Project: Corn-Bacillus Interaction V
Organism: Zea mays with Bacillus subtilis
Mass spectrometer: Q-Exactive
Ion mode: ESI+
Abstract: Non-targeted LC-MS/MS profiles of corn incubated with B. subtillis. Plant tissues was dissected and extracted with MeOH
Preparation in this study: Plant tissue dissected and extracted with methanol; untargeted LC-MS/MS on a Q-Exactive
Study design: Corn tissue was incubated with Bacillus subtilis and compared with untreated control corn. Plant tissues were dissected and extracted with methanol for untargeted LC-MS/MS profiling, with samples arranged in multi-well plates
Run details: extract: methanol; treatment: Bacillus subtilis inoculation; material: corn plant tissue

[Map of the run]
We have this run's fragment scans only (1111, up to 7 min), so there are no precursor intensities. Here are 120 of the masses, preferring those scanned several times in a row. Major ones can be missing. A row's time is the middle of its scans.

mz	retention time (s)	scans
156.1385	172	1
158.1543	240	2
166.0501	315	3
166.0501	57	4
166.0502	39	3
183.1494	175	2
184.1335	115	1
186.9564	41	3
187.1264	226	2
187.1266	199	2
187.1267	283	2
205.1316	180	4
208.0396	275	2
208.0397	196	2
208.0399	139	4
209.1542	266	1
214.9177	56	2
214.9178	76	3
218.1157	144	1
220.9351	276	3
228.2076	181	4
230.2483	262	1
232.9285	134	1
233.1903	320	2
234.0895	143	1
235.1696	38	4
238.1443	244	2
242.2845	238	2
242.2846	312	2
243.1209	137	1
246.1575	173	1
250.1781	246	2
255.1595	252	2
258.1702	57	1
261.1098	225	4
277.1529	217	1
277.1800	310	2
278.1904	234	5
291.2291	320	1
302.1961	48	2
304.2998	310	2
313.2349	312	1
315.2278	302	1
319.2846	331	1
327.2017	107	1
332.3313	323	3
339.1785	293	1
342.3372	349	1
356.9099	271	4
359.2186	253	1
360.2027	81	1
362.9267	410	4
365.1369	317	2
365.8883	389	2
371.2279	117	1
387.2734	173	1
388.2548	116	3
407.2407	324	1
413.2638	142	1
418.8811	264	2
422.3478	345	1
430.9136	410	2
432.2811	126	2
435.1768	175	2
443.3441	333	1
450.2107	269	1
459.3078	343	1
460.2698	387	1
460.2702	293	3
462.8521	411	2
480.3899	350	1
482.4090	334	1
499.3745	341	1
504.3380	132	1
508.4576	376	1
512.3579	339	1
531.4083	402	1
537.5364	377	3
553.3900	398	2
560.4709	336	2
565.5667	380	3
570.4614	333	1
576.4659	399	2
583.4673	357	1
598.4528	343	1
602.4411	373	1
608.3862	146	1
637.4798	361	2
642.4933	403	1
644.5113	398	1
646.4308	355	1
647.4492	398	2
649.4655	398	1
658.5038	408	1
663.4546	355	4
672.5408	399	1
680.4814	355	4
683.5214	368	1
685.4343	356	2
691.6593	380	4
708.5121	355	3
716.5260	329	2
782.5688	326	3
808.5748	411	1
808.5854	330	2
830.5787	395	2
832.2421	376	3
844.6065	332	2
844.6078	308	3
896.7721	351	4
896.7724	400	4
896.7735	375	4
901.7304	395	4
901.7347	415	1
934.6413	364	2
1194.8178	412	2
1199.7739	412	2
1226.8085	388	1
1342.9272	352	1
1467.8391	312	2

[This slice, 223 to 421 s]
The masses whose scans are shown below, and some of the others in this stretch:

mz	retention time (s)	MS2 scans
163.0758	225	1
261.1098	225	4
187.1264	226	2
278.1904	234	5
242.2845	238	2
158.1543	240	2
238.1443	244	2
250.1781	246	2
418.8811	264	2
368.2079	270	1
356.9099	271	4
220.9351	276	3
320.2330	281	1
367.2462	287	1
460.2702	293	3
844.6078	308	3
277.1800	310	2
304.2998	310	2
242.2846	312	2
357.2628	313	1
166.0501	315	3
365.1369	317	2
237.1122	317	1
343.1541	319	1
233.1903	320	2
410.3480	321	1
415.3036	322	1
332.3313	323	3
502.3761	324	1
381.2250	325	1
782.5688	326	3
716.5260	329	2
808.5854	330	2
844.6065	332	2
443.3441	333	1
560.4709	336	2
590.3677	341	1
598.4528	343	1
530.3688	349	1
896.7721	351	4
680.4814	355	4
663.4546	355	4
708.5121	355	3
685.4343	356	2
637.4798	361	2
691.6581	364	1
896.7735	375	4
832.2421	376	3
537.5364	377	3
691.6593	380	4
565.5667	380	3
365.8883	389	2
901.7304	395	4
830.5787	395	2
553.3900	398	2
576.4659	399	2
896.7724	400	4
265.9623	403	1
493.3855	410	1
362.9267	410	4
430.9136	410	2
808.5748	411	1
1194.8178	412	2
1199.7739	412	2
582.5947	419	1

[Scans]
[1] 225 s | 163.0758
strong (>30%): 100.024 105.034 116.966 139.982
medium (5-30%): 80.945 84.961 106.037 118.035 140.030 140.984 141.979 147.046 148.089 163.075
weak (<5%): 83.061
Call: Ion formula C10H11O2+; adduct and structure open. May be an in-source fragment. Some main peaks are unassigned, so the spectrum may be mixed.

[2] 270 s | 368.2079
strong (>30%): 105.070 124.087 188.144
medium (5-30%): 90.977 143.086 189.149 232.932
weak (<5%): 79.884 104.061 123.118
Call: Ion formula probably C19H30NO6+. A better scan would help confirm this.
Fragment ions:
m/z 105.070 C8H9+
m/z 143.086 C11H11+
m/z 188.144 C13H18N+

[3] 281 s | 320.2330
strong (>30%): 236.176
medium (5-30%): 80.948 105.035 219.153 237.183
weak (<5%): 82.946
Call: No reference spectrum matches. Candidate ion formulas, none certain: C18H30N3O2+, score 0.14.

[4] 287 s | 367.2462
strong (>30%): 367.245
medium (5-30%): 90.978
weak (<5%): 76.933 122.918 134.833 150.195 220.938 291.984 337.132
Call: Ion formula probably C19H36NaO5+.

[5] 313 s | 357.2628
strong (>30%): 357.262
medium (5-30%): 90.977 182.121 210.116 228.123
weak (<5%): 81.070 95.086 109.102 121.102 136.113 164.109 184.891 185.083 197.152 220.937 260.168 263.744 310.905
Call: Ion formula C20H37O5+; adduct and structure open. A better scan would help confirm this.

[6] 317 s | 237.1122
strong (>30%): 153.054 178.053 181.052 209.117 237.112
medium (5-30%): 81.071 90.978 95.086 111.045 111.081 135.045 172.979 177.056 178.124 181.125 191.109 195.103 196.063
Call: Ion formula C13H17O4+; adduct and structure open. A better scan would help confirm this.

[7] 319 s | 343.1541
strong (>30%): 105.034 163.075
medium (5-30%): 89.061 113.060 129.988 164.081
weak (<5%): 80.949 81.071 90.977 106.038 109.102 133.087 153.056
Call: Ion C20H23O5+, likely [M+H]+ of C20H22O5; structure open. Class: Benzene and substituted derivatives.
Fragment ions:
m/z 105.034 C7H5O+
m/z 109.102 C8H13+
m/z 113.060 C6H9O2+
m/z 163.075 C10H11O2+

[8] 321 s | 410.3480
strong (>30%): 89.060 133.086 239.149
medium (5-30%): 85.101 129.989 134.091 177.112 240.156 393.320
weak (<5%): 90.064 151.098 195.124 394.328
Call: [M+NH4]+ of C21H44O6; a weak lead is 2-[2-[2-[2-(2-undecoxyethoxy)ethoxy]ethoxy]ethoxy]ethanol, CCCCCCCCCCCOCCOCCOCCOCCOCCO or something close to it. Class: Organooxygen compounds.
Fragment ions:
m/z 85.101 C6H13+
m/z 239.149 C10H23O6+
m/z 393.320 C21H45O6+

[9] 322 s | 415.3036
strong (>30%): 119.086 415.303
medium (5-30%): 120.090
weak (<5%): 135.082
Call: Elutes with scan 8, and the two masses fit one molecule, C21H44O6, as [M+NH4]+ there and [M+Na]+ here. [M+Na]+ of C21H44O6; a weak lead is 2-[2-[2-[2-(2-undecoxyethoxy)ethoxy]ethoxy]ethoxy]ethanol, CCCCCCCCCCCOCCOCCOCCOCCOCCO or something close to it. Class: Organooxygen compounds. Another ion of the same compound would help confirm this.
Fragment ions:
m/z 119.086 C9H11+
m/z 415.303 C21H44NaO6+ (precursor)

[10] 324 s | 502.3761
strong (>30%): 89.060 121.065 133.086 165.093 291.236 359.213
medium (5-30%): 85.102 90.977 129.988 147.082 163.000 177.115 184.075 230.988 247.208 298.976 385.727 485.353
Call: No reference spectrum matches. No confident formula.

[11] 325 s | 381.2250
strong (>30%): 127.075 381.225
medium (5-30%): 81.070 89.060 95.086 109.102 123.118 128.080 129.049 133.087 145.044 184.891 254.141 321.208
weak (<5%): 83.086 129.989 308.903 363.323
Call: Ion C19H34NaO6+, likely [M+Na]+ of C19H34O6; structure open.

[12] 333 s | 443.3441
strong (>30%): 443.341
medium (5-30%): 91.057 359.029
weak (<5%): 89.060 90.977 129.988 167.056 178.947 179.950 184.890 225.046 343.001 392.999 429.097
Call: Likely siloxane background ion.

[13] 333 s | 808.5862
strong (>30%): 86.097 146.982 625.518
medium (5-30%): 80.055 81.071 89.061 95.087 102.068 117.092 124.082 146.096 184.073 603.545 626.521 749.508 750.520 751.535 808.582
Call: Ion formula probably C44H84NNaO8P+. Class: Glycerophospholipids.
Fragment ions:
m/z 81.071 C6H9+
m/z 86.097 C5H12N+
m/z 95.087 C7H11+
m/z 146.096 C10H12N+
m/z 146.982 C2H5NaO4P+
m/z 749.508 C41H75NaO8P+
m/z 808.582 C44H84NNaO8P+ (precursor)

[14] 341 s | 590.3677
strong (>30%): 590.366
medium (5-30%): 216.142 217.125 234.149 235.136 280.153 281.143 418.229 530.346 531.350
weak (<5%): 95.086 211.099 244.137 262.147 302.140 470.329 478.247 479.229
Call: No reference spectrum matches. No confident formula. Mass differences fit C2H4O2 to 530.346.

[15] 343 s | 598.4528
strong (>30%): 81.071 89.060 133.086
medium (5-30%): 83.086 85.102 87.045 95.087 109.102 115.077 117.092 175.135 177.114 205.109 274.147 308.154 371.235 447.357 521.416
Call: Ion C30H64NO10+, likely [M+NH4]+ of C30H60O10; structure open.
Fragment ions:
m/z 81.071 C6H9+
m/z 83.086 C6H11+
m/z 85.102 C6H13+
m/z 87.045 C4H7O2+
m/z 89.060 C4H9O2+
m/z 109.102 C8H13+
m/z 133.086 C6H13O3+
m/z 177.114 C11H15NO+•

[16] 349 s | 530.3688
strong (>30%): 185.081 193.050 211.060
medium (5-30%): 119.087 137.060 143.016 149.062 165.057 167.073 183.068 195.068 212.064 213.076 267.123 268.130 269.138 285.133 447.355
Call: Ion formula probably C28H52NO8+.
Fragment ions:
m/z 137.060 C8H9O2+
m/z 165.057 C12H7N+•
m/z 185.081 C9H13O4+
m/z 193.050 C10H9O4+
m/z 211.060 C10H11O5+
m/z 213.076 C10H13O5+
m/z 267.123 C14H19O5+
m/z 269.138 C14H21O5+
m/z 285.133 C14H21O6+

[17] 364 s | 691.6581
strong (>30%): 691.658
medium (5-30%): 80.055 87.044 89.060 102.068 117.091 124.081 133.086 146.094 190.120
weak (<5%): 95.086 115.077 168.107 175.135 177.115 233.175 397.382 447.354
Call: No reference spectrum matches. No confident formula.

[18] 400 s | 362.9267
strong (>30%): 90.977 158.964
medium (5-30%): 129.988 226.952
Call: Likely salt cluster ion.

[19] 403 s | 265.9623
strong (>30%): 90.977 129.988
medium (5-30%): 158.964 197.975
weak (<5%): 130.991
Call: Likely inorganic or metal-containing ion.

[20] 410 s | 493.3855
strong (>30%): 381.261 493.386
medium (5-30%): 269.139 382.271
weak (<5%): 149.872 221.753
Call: Ion C28H54NaO5+, likely [M+Na]+ of C28H54O5; structure open.
Fragment ions:
m/z 381.261 C20H38NaO5+
m/z 493.386 C28H54NaO5+ (precursor)
Chance of each structure for C28H54O5 [M+Na]+:
0.21 2-ethylhexyl 6-[6-(2-ethylhexoxy)-6-oxohexoxy]hexanoate, CCCCC(CC)COC(=O)CCCCCOCCCCCC(=O)OCC(CC)CCCC
0.03 CCCCC(CC)COC(=O)CC(OCC(CC)CCCC)C(=O)OCC(CC)CCCC (in silico)
0.76 other

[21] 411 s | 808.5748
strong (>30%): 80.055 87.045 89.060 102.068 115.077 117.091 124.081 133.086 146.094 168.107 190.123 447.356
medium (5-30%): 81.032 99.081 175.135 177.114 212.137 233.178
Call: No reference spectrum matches. No confident formula.

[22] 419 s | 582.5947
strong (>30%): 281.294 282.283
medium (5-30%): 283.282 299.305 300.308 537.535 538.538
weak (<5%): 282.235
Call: Ion formula probably C36H76N3O2+. Some main peaks are unassigned, so the spectrum may be mixed.

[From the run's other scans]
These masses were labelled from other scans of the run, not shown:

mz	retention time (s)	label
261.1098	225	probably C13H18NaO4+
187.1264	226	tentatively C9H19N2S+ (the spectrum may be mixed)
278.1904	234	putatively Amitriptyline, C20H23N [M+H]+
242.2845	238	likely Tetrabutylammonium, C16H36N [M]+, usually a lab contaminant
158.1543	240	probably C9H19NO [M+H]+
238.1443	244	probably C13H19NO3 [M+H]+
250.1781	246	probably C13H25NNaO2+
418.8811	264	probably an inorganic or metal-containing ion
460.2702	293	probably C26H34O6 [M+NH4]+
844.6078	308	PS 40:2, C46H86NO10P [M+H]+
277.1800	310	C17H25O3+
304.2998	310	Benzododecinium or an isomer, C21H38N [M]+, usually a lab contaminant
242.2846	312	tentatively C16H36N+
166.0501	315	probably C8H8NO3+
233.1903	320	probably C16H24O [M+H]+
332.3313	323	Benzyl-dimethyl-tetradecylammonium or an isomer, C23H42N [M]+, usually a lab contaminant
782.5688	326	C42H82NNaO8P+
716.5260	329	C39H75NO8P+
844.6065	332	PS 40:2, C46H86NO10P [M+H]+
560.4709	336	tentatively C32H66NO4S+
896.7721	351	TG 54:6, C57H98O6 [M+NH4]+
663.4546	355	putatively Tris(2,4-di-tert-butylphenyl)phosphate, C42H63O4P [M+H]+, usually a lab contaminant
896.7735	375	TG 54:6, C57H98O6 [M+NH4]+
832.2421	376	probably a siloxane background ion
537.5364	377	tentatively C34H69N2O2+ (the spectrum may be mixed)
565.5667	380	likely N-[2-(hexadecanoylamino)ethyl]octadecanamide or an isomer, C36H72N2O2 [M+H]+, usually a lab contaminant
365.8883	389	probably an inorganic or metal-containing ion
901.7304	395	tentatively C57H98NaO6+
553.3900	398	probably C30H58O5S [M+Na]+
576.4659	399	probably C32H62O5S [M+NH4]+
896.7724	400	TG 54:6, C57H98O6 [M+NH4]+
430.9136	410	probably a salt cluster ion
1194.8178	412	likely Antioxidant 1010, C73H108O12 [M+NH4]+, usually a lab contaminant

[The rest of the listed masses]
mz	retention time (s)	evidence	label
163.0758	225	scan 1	probably C10H11O2+ (the spectrum may be mixed)
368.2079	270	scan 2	tentatively C19H30NO6+
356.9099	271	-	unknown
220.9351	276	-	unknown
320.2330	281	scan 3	unknown
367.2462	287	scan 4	tentatively C19H36NaO5+
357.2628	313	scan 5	probably C20H37O5+
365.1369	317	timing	probably [M+Na]+ of the molecule that gives 343.1541 (C20H22O5)
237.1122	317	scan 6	probably C13H17O4+
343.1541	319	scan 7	probably C20H22O5 [M+H]+
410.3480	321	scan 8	tentatively 2-[2-[2-[2-(2-undecoxyethoxy)ethoxy]ethoxy]ethoxy]ethanol or an isomer, C21H44O6 [M+NH4]+, usually a lab contaminant
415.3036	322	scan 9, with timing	probably [M+Na]+ of the molecule that gives 410.3480 (C21H44O6), usually a lab contaminant
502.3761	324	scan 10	unknown
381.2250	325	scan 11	probably C19H34O6 [M+Na]+
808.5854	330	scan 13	tentatively C44H84NNaO8P+
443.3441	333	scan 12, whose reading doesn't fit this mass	unknown
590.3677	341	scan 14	unknown
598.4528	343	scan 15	probably C30H60O10 [M+NH4]+
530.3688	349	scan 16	tentatively C28H52NO8+
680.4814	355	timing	probably [M+NH4]+ of the molecule that gives 663.4546 (putatively Tris(2,4-di-tert-butylphenyl)phosphate), usually a lab contaminant
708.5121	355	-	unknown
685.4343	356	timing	probably [M+Na]+ of the molecule that gives 663.4546 (putatively Tris(2,4-di-tert-butylphenyl)phosphate), usually a lab contaminant
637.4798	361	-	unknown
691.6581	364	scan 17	unknown
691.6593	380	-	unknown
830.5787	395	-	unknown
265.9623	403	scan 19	probably an inorganic or metal-containing ion
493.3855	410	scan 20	probably C28H54O5 [M+Na]+
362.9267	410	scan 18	probably a salt cluster ion
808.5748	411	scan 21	unknown
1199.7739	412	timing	probably [M+Na]+ of the molecule that gives 1194.8178 (likely Antioxidant 1010), usually a lab contaminant
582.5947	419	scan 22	tentatively C36H76N3O2+ (the spectrum may be mixed)

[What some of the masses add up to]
- At 319 s, 2 masses probably come from one molecule, C20H22O5: 343.1541 [M+H]+ and 365.1369 [M+Na]+.
- At 321 s, 2 masses probably come from one molecule, tentatively 2-[2-[2-[2-(2-undecoxyethoxy)ethoxy]ethoxy]ethoxy]ethanol or an isomer (C21H44O6), usually a lab contaminant: 410.3480 [M+NH4]+ and 415.3036 [M+Na]+.
- At 355 s, 3 masses probably come from one molecule, putatively Tris(2,4-di-tert-butylphenyl)phosphate (C42H63O4P), usually a lab contaminant: 663.4546 [M+H]+, 685.4343 [M+Na]+ and 680.4814 [M+NH4]+.
- At 412 s, 2 masses probably come from one molecule, likely Antioxidant 1010 (C73H108O12), usually a lab contaminant: 1194.8178 [M+NH4]+ and 1199.7739 [M+Na]+.